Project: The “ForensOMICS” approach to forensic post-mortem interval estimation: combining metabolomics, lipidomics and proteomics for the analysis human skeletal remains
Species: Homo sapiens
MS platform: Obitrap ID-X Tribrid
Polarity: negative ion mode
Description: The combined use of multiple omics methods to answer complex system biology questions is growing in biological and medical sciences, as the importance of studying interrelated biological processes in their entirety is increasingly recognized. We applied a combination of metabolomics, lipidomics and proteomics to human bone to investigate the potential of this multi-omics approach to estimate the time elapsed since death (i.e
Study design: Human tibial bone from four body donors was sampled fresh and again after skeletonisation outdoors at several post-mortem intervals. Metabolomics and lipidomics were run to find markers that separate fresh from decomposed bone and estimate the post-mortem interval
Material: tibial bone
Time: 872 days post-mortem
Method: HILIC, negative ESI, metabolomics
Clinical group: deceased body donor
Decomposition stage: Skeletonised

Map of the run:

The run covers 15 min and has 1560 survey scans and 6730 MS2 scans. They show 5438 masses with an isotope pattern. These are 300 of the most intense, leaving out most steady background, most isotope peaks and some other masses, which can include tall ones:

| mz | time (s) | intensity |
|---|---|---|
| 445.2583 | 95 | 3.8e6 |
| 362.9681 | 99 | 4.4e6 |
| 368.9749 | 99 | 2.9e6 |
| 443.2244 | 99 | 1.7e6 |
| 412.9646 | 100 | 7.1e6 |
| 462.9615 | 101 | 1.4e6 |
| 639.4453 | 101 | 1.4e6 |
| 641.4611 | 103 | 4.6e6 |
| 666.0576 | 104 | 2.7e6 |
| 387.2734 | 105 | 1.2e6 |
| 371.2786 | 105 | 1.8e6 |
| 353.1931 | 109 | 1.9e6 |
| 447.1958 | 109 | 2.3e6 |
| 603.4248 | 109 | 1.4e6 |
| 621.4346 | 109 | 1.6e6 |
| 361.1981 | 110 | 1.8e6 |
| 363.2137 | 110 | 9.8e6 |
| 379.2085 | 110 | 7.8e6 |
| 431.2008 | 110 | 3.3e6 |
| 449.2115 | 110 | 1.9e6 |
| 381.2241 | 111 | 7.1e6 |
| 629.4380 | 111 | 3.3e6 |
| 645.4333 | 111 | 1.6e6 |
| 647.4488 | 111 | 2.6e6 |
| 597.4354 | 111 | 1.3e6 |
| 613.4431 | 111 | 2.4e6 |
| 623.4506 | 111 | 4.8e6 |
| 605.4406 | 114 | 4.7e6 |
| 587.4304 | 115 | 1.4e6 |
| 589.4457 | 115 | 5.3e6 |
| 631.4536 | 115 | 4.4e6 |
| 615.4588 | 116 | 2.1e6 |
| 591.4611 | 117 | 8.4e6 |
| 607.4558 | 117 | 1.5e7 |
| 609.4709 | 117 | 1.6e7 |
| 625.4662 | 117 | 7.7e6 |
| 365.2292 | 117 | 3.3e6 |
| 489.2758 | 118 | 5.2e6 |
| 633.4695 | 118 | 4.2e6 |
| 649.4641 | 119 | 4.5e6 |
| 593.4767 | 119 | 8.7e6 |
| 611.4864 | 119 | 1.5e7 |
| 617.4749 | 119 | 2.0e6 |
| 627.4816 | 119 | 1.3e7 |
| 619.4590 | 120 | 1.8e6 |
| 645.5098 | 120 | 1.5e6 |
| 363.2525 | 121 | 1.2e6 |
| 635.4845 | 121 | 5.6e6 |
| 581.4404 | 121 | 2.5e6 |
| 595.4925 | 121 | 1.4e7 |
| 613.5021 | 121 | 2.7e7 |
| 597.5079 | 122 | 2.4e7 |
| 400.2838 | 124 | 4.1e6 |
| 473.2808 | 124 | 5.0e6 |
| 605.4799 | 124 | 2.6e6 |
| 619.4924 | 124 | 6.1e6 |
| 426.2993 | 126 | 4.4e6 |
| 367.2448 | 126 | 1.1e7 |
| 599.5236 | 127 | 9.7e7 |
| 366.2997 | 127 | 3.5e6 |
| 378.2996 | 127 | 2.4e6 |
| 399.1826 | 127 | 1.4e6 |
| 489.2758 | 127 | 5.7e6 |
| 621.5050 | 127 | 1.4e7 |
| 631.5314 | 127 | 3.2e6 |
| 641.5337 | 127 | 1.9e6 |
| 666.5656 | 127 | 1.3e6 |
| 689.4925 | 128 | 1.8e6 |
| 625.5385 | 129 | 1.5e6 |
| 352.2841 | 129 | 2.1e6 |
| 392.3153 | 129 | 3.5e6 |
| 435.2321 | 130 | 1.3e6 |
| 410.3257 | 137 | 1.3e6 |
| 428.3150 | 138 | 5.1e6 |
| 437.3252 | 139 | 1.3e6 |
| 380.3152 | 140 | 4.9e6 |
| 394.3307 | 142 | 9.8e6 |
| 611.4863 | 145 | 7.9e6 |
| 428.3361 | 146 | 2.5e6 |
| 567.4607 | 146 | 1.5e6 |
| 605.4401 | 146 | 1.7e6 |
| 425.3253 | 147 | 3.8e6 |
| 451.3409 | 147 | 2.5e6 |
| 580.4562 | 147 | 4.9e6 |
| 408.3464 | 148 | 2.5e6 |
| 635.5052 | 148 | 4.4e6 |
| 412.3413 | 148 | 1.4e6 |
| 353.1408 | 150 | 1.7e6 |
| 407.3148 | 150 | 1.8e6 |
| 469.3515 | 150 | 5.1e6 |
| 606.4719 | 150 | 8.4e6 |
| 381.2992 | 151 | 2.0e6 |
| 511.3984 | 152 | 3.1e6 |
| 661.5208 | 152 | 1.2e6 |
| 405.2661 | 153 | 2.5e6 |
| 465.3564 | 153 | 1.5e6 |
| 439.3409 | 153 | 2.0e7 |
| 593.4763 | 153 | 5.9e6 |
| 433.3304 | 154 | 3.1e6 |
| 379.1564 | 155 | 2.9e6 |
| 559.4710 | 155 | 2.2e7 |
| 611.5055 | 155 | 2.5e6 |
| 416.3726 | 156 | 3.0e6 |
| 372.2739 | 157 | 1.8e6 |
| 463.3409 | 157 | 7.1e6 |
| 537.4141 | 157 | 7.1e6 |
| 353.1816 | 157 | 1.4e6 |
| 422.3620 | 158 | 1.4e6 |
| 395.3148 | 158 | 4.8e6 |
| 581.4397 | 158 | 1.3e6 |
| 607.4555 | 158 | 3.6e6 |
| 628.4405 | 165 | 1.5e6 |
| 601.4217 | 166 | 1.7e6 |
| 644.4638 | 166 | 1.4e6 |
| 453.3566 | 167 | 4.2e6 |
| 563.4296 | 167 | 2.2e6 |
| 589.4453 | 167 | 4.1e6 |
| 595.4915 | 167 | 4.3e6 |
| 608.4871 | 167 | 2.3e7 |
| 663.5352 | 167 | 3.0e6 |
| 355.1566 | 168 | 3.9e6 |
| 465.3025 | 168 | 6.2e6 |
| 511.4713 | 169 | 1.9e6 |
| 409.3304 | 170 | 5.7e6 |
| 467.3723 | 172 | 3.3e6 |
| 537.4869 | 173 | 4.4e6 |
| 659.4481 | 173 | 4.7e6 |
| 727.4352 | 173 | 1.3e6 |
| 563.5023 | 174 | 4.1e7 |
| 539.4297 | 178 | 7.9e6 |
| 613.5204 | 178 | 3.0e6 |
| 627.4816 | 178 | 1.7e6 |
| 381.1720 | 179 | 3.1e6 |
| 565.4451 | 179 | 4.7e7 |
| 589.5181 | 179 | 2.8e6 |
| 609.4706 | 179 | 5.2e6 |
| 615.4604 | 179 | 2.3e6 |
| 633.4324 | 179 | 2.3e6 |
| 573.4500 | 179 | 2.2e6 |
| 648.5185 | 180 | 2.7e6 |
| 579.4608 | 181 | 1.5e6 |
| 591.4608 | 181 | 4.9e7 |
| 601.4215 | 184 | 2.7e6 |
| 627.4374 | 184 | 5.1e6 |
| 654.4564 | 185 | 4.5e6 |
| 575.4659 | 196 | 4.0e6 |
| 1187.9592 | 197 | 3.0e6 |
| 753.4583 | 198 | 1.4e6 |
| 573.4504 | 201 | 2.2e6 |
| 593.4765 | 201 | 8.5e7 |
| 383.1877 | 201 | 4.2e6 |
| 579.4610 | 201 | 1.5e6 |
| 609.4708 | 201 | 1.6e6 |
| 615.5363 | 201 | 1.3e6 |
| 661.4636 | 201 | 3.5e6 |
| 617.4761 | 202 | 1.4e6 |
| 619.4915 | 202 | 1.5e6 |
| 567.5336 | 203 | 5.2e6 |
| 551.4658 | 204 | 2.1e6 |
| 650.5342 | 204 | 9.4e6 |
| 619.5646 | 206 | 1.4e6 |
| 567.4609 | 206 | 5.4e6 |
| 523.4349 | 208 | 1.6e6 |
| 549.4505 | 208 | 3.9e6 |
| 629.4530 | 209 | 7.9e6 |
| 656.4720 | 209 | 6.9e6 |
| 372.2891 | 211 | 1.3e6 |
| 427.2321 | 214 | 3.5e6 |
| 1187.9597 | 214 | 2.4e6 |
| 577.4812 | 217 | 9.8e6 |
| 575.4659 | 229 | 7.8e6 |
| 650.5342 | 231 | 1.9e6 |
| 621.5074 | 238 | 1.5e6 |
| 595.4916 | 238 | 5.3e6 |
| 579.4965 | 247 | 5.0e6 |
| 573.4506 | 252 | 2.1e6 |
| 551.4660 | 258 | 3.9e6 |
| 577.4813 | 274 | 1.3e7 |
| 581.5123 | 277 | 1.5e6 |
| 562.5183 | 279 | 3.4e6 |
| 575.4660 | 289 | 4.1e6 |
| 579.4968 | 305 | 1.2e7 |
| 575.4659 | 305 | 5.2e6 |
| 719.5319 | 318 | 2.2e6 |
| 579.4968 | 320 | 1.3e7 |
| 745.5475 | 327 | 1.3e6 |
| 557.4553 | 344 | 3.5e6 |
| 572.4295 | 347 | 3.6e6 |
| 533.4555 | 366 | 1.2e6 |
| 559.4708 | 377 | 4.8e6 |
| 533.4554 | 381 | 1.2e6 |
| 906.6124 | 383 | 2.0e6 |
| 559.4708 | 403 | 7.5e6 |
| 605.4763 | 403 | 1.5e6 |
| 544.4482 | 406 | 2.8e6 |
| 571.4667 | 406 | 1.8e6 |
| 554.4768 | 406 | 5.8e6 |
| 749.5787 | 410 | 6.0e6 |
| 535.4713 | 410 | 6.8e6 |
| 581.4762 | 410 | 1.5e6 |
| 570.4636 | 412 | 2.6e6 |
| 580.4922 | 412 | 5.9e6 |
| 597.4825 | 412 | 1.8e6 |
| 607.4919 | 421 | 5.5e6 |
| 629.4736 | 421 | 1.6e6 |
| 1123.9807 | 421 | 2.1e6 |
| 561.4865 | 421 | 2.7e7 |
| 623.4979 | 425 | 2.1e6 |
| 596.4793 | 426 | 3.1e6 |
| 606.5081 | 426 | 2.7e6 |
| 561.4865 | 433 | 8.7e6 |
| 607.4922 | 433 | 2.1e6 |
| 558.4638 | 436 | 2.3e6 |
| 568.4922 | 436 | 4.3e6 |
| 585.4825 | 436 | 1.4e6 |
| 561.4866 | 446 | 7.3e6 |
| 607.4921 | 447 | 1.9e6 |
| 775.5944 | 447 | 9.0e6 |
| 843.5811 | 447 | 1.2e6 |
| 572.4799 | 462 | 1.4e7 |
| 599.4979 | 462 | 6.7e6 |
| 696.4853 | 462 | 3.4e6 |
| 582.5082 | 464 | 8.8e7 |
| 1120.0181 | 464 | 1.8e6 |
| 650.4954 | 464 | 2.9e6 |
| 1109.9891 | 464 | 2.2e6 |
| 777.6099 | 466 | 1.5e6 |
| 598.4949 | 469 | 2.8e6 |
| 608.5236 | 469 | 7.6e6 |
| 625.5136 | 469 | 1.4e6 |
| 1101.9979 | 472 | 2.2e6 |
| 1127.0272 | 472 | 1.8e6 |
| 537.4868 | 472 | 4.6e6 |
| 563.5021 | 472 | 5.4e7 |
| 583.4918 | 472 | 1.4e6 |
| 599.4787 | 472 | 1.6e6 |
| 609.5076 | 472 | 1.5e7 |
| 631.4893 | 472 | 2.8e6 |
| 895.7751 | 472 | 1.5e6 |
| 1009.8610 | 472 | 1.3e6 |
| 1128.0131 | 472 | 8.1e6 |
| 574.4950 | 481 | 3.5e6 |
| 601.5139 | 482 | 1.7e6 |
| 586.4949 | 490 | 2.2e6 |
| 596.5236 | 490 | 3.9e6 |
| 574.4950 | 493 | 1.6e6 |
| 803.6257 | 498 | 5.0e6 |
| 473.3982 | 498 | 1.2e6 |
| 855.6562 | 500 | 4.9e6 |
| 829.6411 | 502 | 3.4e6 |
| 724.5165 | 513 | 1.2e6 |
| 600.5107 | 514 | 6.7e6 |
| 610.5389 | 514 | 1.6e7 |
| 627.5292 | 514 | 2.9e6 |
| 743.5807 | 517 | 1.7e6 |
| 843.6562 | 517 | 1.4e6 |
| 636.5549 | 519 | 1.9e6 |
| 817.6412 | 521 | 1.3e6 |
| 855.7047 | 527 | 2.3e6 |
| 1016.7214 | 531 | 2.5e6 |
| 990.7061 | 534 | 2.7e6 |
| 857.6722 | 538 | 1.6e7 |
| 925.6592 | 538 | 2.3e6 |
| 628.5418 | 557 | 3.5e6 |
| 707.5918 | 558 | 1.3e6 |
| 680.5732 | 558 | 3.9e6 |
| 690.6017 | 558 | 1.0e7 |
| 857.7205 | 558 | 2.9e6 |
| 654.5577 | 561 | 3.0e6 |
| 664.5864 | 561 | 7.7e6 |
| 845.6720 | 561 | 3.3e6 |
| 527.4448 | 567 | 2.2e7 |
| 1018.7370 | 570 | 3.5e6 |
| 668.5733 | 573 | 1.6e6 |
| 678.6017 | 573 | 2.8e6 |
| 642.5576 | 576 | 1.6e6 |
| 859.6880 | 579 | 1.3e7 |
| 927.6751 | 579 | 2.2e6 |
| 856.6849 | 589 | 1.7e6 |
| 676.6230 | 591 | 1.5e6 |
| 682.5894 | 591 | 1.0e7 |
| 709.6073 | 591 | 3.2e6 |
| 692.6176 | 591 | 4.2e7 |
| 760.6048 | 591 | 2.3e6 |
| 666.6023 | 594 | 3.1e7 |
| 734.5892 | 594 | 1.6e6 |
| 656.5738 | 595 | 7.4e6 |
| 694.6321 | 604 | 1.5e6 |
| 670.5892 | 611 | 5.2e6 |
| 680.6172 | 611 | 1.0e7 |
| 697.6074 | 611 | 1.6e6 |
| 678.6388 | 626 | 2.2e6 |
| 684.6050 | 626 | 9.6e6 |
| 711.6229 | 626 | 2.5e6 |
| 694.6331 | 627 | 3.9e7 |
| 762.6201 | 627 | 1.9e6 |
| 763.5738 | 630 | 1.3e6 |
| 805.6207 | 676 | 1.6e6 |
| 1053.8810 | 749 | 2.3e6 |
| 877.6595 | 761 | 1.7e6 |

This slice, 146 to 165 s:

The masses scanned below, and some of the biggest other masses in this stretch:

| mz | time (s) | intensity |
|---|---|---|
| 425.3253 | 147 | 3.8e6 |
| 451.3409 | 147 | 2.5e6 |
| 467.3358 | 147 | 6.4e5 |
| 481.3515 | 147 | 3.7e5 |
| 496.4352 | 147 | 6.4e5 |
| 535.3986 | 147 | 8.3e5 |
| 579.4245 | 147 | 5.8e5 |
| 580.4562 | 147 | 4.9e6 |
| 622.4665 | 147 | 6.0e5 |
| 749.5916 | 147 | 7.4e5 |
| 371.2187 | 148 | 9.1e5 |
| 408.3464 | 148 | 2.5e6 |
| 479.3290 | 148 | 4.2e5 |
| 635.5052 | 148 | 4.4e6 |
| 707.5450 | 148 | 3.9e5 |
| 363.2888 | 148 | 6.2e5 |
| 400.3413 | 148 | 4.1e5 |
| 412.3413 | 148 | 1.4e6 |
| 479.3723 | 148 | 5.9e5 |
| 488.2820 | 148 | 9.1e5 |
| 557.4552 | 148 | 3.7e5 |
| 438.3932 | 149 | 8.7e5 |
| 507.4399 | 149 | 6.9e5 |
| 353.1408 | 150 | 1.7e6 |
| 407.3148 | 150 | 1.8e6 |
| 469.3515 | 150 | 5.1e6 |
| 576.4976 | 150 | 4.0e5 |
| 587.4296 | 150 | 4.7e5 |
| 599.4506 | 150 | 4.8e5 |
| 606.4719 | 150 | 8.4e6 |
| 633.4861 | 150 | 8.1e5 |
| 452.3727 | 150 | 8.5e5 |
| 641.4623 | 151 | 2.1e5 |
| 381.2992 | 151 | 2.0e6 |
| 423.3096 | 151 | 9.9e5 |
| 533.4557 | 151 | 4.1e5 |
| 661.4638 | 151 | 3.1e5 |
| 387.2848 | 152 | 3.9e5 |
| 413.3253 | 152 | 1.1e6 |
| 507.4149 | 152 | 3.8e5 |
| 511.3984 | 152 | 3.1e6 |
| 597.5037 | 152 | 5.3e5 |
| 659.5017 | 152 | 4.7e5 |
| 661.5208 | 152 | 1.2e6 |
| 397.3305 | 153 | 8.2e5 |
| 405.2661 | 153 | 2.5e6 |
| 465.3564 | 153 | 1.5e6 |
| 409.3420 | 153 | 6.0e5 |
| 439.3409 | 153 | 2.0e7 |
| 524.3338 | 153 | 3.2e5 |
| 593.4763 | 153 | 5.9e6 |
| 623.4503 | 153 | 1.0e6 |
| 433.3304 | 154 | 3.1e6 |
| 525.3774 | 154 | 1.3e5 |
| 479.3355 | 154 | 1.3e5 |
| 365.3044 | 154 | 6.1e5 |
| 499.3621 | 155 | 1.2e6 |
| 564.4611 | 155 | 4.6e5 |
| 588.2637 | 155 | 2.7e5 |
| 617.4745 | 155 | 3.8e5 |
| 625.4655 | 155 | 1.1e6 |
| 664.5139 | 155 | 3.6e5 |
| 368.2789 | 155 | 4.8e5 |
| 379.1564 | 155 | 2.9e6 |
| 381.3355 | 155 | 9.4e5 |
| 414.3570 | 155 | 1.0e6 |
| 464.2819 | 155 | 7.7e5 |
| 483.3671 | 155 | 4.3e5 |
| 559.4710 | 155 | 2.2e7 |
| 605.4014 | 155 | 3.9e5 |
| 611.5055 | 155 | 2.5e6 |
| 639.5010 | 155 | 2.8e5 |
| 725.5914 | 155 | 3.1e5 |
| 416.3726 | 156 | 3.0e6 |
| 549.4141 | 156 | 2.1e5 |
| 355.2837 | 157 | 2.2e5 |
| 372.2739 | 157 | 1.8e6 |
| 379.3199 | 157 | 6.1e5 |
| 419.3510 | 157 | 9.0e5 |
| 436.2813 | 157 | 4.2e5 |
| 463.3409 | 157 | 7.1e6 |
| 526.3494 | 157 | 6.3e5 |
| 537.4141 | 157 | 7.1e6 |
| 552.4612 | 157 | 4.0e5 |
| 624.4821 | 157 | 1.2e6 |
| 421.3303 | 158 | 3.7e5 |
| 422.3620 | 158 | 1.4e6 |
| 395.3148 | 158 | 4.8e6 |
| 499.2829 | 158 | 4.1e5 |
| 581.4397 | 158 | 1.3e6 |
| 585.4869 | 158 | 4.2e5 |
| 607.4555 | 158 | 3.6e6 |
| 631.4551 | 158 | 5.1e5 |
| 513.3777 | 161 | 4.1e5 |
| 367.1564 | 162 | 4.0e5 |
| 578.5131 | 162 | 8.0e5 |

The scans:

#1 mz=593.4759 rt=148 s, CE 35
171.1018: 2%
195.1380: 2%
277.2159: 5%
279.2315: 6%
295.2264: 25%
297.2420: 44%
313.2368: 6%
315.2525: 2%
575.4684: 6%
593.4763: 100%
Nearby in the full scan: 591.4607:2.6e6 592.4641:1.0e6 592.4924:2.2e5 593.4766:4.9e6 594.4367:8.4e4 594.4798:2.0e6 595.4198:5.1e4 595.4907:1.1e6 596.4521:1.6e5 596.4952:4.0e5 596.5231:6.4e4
Ion formula C36H65O6-; adduct and structure open. Likely class: Fatty Acyls.

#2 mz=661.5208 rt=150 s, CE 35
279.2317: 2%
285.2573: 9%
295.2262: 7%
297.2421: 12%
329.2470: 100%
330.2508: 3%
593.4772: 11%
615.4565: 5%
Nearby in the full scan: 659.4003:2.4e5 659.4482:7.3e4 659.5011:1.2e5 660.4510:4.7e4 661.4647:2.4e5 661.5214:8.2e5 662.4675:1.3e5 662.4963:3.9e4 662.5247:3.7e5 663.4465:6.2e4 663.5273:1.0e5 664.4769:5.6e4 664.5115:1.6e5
C44H69O4-; most likely C44H70O4 as [M-H]-. No structure assigned.

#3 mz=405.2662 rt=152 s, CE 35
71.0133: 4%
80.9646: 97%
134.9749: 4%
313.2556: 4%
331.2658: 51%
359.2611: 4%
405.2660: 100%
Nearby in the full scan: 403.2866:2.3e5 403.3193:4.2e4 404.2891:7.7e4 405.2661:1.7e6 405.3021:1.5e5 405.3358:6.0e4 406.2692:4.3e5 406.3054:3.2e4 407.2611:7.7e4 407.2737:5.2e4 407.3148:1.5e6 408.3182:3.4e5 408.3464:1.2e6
Ranked ion formulas (unconfirmed): C21H41O5S- 0.52. Precursor loses C2H2O3 to 331.2658.

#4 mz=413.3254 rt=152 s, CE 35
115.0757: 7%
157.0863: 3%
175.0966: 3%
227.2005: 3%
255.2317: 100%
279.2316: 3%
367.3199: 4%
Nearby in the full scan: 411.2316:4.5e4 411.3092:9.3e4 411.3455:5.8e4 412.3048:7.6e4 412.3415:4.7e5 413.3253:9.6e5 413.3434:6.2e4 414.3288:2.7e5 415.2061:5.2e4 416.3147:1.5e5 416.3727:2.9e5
Ion formula C24H45O5-; adduct and structure open.

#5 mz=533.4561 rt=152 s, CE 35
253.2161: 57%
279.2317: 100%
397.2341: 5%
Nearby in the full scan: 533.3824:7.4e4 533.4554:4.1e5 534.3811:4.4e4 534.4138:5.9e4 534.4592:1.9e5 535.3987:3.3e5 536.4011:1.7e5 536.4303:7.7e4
Ion formula C34H61O4-; adduct and structure open. Likely class: Fatty Acyls.

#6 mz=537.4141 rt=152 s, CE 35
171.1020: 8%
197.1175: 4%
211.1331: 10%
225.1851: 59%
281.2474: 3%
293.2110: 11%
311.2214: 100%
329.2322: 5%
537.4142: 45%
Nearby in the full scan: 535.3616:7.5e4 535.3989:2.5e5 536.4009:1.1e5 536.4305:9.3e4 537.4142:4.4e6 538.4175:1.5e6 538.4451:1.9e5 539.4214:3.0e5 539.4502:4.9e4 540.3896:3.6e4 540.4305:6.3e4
Tentative composition C32H57O6-.

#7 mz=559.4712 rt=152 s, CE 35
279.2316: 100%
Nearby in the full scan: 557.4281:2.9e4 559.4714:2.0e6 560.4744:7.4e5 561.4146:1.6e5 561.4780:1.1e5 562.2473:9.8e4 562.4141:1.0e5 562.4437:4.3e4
Ion formula C36H63O4-; adduct and structure open. A better scan would help confirm this.

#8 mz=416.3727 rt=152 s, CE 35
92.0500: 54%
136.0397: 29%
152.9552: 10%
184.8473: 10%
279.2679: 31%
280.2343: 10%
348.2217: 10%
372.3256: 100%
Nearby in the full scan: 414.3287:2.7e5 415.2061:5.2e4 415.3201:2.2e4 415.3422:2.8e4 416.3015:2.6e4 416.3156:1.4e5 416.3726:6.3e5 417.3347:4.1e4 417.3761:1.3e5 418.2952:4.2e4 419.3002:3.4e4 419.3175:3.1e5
Ranked ion formulas (unconfirmed): C24H50NO4- 0.73. The first would be C24H51NO4 as [M-H]-.

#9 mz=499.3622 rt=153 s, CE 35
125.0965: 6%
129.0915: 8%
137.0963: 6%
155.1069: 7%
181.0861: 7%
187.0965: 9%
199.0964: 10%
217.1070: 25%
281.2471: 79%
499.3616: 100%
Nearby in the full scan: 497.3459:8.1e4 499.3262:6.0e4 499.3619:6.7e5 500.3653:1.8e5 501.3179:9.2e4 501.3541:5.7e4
Tentative composition C28H51O7-.

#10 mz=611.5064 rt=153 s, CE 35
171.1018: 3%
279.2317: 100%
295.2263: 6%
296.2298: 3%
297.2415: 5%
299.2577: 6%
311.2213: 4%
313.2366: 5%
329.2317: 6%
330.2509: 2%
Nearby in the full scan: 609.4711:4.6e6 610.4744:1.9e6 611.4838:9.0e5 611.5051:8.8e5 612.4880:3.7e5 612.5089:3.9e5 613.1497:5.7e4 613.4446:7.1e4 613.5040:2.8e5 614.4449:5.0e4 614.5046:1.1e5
Peaks explained: 313.2366 C18H33O4-, 299.2577 C18H35O3-, 297.2415 C18H33O3-, 295.2263 C18H31O3-, 279.2317 C18H31O2-. C40H67O4-; most likely C40H68O4 as [M-H]-. No structure assigned. Likely class: Fatty Acyls. The spectrum may be mixed.

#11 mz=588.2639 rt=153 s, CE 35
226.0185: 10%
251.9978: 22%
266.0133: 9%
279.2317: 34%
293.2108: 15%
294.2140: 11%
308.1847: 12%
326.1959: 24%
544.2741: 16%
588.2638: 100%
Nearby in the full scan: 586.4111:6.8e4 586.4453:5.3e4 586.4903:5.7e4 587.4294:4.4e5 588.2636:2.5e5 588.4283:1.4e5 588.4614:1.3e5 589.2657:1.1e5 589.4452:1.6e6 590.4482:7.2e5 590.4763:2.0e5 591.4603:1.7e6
Precursor loses CO2 to 544.2741. The spectrum may be mixed.

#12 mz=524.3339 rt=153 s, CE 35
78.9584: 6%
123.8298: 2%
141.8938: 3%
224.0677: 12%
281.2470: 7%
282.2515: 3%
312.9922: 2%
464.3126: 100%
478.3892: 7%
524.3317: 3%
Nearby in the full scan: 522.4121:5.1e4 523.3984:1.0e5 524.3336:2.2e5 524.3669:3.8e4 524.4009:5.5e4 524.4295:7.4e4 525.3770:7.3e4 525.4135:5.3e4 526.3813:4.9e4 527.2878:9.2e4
Fragments: 464.3126 C23H47NO6P-, 281.2470 C18H33O2-, 224.0677 C7H15NO5P-, 78.9584 O3P-. C25H51NO8P-; most likely C24H50NO6P as [M+HCOO]-. No structure assigned. Likely class: Glycerophospholipids.

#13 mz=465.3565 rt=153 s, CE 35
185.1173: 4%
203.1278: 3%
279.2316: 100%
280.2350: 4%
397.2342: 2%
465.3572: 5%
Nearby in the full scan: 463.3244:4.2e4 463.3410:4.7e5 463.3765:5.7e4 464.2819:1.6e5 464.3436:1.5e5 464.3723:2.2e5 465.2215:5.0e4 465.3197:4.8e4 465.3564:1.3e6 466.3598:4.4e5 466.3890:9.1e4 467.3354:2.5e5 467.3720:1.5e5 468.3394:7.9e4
Assigned product ions: 279.2316 C18H31O2-, 185.1173 C10H17O3-. C28H49O5-; most likely C28H50O5 as [M-H]-. No structure assigned.

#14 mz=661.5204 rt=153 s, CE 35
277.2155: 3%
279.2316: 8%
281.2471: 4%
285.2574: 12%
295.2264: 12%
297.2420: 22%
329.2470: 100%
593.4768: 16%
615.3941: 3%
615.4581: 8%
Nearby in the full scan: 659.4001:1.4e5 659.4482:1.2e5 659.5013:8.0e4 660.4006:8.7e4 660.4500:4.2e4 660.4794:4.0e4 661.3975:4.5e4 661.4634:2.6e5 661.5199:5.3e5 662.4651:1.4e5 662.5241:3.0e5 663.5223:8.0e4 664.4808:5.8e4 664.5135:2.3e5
C44H69O4-; most likely C44H70O4 as [M-H]-. No structure assigned.

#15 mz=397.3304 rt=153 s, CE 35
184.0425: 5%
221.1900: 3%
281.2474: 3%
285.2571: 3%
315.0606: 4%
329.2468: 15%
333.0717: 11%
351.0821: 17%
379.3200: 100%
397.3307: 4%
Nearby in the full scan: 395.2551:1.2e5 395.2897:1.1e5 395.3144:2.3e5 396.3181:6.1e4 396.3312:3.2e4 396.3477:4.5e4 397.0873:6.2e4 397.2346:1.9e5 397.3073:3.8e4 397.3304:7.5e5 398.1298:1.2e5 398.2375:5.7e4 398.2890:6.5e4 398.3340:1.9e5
Ranked ion formulas (unconfirmed): C24H45O4- 0.87. The first would be C24H46O4 as [M-H]-. Precursor loses H2O to 379.3200.

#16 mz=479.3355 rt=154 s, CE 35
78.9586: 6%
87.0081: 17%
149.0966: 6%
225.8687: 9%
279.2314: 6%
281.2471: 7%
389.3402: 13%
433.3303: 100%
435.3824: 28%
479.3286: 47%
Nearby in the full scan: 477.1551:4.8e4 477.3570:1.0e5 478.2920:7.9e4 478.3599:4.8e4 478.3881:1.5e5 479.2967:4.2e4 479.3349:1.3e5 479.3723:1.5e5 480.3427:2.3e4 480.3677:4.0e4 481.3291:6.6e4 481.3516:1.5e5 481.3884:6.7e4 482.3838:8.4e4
Tentative composition C28H47O6-. A better scan would help confirm this. The spectrum may be mixed.

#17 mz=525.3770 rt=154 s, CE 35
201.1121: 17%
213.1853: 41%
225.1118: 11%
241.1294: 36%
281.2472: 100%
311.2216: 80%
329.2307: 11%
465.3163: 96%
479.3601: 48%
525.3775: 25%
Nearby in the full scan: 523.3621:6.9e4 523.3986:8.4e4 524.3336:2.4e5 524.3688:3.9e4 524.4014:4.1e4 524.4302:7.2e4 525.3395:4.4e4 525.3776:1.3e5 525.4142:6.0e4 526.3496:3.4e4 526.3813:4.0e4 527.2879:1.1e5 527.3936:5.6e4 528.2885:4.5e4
Ion formula C30H53O7-; adduct and structure open. Likely class: Glycerolipids. A better scan would help confirm this.

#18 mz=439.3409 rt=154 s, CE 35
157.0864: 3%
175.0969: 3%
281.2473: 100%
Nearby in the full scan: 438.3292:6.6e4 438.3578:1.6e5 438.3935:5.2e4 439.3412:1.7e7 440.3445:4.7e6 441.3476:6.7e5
C26H47O5-; most likely C26H48O5 as [M-H]-. No structure assigned.

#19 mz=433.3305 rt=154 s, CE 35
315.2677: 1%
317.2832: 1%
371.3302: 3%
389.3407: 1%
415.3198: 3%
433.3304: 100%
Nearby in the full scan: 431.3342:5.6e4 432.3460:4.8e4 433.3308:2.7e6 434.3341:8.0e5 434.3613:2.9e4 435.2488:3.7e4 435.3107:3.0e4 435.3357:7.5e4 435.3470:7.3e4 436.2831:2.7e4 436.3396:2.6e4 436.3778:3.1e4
Ion formula C27H45O4-; adduct and structure open.

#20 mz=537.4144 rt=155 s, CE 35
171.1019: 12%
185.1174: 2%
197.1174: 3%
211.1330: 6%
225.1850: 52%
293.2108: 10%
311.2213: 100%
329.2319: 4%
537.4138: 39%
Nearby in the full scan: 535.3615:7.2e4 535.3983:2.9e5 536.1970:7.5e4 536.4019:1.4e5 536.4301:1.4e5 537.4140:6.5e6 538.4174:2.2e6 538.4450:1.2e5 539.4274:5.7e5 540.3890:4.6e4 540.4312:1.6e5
Fragment formulas: 311.2213 C18H31O4-, 225.1850 C14H25O2-, 171.1019 C9H15O3-. Tentative composition C32H57O6-.

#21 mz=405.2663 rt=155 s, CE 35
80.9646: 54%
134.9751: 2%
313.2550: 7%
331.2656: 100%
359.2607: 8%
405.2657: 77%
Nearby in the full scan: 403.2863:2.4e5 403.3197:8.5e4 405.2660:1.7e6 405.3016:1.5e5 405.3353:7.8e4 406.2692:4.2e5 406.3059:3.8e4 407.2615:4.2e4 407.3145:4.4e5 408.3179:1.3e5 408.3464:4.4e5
Ranked ion formulas (unconfirmed): C21H41O5S- 0.48. Precursor loses C2H2O3 to 331.2656.

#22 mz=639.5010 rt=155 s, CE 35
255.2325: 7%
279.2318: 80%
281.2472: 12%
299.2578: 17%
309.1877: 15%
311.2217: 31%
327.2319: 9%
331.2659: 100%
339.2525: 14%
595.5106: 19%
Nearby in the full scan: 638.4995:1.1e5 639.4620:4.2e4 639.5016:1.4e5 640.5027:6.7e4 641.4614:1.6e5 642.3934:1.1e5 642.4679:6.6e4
C41H67O5-; most likely C41H68O5 as [M-H]-. No structure assigned. A better scan would help confirm this.

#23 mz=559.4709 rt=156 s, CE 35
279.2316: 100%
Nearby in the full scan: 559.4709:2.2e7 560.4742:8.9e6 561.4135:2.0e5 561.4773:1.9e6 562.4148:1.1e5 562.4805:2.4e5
Ion formula C36H63O4-; adduct and structure open. A better scan would help confirm this.

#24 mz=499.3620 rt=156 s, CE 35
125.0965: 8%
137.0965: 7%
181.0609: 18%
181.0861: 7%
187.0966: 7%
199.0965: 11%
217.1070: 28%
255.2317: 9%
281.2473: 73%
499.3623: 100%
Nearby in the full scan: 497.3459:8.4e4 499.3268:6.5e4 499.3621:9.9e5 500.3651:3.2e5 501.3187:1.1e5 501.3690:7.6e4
Fragment formulas: 281.2473 C18H33O2-, 217.1070 C10H17O5-, 199.0965 C10H15O4-. Tentative composition C28H51O7-.

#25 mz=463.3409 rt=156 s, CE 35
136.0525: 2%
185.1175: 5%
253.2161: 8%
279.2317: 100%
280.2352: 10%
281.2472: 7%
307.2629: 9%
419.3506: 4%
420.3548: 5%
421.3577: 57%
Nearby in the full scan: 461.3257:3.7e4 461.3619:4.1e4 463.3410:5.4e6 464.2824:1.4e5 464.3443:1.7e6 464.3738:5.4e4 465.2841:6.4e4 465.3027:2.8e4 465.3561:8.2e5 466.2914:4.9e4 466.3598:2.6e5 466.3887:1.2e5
Ion formula C28H47O5-; adduct and structure open. Likely class: Prenol lipids. A better scan would help confirm this.

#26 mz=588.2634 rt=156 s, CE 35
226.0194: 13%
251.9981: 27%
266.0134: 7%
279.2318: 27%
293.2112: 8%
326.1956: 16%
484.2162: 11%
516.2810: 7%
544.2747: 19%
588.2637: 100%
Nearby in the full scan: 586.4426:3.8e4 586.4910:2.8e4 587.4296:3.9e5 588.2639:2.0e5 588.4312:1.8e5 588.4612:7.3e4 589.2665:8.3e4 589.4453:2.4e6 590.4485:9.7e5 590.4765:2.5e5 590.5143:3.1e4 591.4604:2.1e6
Ranked ion formulas (unconfirmed): C27H42NO13- 0.51. The first would be C27H43NO13 as [M-H]-. Precursor loses CO2 to 544.2747. The spectrum may be mixed.

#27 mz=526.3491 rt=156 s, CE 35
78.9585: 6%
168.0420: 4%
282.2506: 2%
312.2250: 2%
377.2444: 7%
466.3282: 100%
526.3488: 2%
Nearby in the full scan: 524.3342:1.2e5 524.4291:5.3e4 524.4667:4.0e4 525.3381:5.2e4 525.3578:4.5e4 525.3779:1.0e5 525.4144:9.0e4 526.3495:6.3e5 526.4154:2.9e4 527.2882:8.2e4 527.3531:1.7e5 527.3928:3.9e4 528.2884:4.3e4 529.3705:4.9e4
C25H53NO8P-; most likely C24H52NO6P as [M+HCOO]-. No structure assigned. Likely class: Glycerophospholipids.

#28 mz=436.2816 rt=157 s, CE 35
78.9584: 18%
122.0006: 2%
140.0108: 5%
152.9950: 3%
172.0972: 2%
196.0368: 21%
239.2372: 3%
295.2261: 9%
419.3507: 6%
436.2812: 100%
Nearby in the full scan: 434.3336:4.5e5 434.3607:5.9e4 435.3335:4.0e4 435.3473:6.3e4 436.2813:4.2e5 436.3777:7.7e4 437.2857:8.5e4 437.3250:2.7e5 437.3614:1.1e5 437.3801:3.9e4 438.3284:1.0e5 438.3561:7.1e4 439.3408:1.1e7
C21H43NO6P-; most likely C21H44NO6P as [M-H]-. No structure assigned. Likely class: Glycerophospholipids.

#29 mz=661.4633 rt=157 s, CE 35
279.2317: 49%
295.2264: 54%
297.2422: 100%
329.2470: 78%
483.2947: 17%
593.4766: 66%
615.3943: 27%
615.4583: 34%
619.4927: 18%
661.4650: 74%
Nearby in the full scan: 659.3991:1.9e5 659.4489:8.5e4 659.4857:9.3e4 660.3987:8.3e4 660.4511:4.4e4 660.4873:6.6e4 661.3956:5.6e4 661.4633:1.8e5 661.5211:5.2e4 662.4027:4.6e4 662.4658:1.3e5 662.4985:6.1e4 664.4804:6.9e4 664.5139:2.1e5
Ranked ion formulas (unconfirmed): C34H65N2O10- 0.15. Precursor loses CH2O2 to 615.4583.

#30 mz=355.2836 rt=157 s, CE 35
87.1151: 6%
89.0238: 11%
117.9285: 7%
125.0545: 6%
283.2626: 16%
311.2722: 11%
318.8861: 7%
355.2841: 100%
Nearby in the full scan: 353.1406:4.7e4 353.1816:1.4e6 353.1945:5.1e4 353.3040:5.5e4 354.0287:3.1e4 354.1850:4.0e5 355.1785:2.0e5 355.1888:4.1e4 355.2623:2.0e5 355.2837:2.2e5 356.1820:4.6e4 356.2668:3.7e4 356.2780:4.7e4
Peaks explained: 283.2626 C18H35O2-, 89.0238 C3H5O3-. Tentative composition C21H39O4-. The spectrum may be mixed.

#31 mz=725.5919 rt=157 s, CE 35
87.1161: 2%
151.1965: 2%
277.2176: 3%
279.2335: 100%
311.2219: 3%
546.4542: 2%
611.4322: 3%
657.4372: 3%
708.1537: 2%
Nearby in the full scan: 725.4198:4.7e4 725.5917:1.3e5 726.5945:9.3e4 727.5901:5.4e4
Ranked ion formulas (unconfirmed): C43H81O8- 0.75. The first would be C43H82O8 as [M-H]-.

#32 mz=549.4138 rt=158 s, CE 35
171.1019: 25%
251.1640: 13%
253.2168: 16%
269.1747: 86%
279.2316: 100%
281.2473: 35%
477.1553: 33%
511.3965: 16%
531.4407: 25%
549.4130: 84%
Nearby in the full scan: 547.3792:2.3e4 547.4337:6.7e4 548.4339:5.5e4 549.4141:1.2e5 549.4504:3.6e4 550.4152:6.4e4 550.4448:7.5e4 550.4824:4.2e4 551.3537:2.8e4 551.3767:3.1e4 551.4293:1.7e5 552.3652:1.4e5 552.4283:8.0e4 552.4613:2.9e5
Ranked ion formulas (unconfirmed): C33H57O6- 0.49.

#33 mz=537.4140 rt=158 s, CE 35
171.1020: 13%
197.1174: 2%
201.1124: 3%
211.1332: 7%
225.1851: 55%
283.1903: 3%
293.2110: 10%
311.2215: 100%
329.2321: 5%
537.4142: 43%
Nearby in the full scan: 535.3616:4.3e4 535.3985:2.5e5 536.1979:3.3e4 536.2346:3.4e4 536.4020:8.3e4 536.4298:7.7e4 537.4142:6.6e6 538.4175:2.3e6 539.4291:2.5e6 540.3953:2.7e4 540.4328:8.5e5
Fragment formulas: 329.2321 C18H33O5-, 311.2215 C18H31O4-, 293.2110 C18H29O3-, 225.1851 C14H25O2-, 211.1332 C12H19O3-, 171.1020 C9H15O3-. Tentative composition C32H57O6-.

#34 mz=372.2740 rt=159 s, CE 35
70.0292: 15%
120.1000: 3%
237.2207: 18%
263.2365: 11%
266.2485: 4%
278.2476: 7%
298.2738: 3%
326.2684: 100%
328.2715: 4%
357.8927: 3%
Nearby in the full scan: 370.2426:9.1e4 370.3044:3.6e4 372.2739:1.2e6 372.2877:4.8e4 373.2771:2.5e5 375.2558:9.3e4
Ion formula C20H38NO5-; adduct and structure open.

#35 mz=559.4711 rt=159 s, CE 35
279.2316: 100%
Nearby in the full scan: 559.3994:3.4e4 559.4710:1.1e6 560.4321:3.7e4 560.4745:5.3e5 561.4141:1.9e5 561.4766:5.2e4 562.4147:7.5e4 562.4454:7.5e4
Ion formula C36H63O4-; adduct and structure open. A better scan would help confirm this.

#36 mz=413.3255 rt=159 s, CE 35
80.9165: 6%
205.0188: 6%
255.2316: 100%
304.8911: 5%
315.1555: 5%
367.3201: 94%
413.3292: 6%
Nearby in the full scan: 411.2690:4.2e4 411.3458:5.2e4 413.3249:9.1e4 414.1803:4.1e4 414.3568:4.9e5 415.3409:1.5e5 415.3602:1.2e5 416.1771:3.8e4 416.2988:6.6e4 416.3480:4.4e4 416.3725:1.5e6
Tentative composition C24H45O5-.

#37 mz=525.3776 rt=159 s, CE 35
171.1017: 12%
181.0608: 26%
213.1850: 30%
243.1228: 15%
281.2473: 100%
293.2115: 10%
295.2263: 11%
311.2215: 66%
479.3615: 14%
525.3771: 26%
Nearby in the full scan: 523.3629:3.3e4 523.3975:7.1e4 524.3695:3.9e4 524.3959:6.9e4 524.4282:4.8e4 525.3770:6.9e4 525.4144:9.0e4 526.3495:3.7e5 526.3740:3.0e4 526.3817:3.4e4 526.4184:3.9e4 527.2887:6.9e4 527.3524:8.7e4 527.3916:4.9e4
Ion formula C30H53O7-; adduct and structure open. Likely class: Glycerolipids. A better scan would help confirm this. The spectrum may be mixed.

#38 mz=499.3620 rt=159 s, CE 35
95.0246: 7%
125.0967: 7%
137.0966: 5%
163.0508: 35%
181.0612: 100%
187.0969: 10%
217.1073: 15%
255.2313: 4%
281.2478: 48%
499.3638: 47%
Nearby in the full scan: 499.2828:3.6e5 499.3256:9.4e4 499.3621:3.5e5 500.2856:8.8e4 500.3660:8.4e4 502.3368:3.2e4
Ion formula C28H51O7-; adduct and structure open. This ion alone may not settle the call. Much of the strong signal is not assigned to this ion. The spectrum may be mixed.

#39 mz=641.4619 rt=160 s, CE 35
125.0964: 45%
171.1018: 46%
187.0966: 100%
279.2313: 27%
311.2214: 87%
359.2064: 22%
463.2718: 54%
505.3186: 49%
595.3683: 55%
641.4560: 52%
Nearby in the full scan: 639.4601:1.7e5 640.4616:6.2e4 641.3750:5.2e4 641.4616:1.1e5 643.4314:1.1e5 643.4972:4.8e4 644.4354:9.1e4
Tentative composition C36H65O9-.

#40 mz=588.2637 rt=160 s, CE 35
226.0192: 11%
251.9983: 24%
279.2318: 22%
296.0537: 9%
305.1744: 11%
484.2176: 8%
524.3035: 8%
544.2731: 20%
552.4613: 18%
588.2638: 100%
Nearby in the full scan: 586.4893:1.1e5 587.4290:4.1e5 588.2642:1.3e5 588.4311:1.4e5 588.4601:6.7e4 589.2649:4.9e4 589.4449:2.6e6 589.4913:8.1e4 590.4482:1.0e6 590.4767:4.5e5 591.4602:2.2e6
Ranked ion formulas (unconfirmed): C31H42NO8S- 0.16. Precursor loses CO2 to 544.2731. The spectrum may be mixed.

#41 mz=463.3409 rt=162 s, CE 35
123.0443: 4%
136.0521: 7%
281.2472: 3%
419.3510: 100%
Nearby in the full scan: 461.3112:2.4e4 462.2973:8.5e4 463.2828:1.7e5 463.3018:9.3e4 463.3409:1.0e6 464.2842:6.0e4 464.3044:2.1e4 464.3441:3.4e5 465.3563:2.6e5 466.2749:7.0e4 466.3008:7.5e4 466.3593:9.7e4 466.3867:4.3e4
Ion formula C28H47O5-; adduct and structure open. Likely class: Prenol lipids.

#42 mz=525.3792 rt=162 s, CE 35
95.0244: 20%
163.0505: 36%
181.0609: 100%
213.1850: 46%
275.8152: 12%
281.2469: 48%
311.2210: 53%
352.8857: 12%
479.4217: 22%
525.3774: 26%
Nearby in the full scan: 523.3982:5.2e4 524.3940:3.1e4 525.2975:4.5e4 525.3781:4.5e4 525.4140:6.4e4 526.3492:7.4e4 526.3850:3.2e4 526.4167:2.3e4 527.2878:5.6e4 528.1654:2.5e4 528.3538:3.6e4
Ion formula C30H53O7-; adduct and structure open. A better scan would help confirm this. Much of the strong signal is not assigned to this ion. The spectrum may be mixed.

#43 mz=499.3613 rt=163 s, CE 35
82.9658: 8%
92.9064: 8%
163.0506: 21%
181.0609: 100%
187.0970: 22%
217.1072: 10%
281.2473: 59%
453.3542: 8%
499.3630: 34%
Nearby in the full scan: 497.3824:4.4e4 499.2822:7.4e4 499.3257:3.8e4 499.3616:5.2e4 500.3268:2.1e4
Ion formula C28H51O7-; adduct and structure open. A better scan would help confirm this. The spectrum may be mixed.

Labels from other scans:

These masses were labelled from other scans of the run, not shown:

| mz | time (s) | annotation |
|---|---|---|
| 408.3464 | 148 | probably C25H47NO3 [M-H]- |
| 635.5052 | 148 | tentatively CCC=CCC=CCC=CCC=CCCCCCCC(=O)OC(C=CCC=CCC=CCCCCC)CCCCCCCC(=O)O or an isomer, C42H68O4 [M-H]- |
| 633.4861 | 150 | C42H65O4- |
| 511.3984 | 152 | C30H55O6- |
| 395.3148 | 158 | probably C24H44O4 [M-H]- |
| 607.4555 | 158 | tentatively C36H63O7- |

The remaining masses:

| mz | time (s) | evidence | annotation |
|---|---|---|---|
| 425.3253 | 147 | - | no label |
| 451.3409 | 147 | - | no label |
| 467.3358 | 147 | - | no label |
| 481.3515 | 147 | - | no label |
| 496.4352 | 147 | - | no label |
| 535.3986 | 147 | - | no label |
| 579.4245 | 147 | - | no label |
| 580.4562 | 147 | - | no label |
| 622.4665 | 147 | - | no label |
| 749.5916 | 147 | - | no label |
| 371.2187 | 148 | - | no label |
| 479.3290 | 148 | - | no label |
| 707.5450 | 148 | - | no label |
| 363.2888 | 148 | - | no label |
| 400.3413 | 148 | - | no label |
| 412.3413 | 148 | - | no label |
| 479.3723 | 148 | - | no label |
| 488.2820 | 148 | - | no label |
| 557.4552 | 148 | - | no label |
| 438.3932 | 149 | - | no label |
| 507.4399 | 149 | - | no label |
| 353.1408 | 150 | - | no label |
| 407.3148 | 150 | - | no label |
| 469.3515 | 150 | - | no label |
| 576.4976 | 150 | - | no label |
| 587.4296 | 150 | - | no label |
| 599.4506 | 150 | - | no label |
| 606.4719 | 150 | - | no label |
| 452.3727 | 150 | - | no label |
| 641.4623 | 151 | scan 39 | tentatively C36H65O9- |
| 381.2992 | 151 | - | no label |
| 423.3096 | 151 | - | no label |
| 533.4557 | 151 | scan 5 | C34H61O4- |
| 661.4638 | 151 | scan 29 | no label |
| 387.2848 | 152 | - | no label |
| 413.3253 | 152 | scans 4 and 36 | C24H45O5- |
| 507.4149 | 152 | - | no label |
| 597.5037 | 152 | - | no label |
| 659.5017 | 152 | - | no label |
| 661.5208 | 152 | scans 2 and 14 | probably C44H70O4 [M-H]- |
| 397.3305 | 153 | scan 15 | no label |
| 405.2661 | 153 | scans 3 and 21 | no label |
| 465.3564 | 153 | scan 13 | probably C28H50O5 [M-H]- |
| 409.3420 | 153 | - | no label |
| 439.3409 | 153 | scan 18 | probably C26H48O5 [M-H]- |
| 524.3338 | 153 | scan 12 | probably C24H50NO6P [M+HCOO]- |
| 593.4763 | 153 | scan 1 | C36H65O6- |
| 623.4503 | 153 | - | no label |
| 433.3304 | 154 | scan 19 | C27H45O4- |
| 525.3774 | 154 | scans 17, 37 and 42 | probably C30H53O7- |
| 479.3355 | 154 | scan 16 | tentatively C28H47O6- (the spectrum may be mixed) |
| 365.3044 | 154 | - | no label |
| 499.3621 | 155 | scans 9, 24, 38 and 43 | tentatively C28H51O7- |
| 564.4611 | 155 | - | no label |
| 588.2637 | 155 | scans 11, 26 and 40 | no label |
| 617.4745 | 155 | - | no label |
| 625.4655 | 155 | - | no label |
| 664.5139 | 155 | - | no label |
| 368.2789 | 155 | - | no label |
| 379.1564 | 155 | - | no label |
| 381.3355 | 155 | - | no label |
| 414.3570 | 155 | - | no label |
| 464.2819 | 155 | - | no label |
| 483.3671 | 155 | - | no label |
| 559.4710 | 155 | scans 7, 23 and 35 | probably C36H63O4- |
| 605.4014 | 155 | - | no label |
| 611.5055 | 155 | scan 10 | probably C40H68O4 [M-H]- (the spectrum may be mixed) |
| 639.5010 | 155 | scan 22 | probably C41H68O5 [M-H]- |
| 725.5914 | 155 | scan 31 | no label |
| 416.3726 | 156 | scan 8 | no label |
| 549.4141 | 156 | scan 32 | no label |
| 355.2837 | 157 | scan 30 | tentatively C21H39O4- (the spectrum may be mixed) |
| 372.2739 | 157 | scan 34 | C20H38NO5- |
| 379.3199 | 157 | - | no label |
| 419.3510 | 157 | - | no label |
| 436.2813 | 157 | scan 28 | probably C21H44NO6P [M-H]- |
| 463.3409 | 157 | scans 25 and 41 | probably C28H47O5- |
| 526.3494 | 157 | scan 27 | probably C24H52NO6P [M+HCOO]- |
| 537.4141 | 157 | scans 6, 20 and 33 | tentatively C32H57O6- |
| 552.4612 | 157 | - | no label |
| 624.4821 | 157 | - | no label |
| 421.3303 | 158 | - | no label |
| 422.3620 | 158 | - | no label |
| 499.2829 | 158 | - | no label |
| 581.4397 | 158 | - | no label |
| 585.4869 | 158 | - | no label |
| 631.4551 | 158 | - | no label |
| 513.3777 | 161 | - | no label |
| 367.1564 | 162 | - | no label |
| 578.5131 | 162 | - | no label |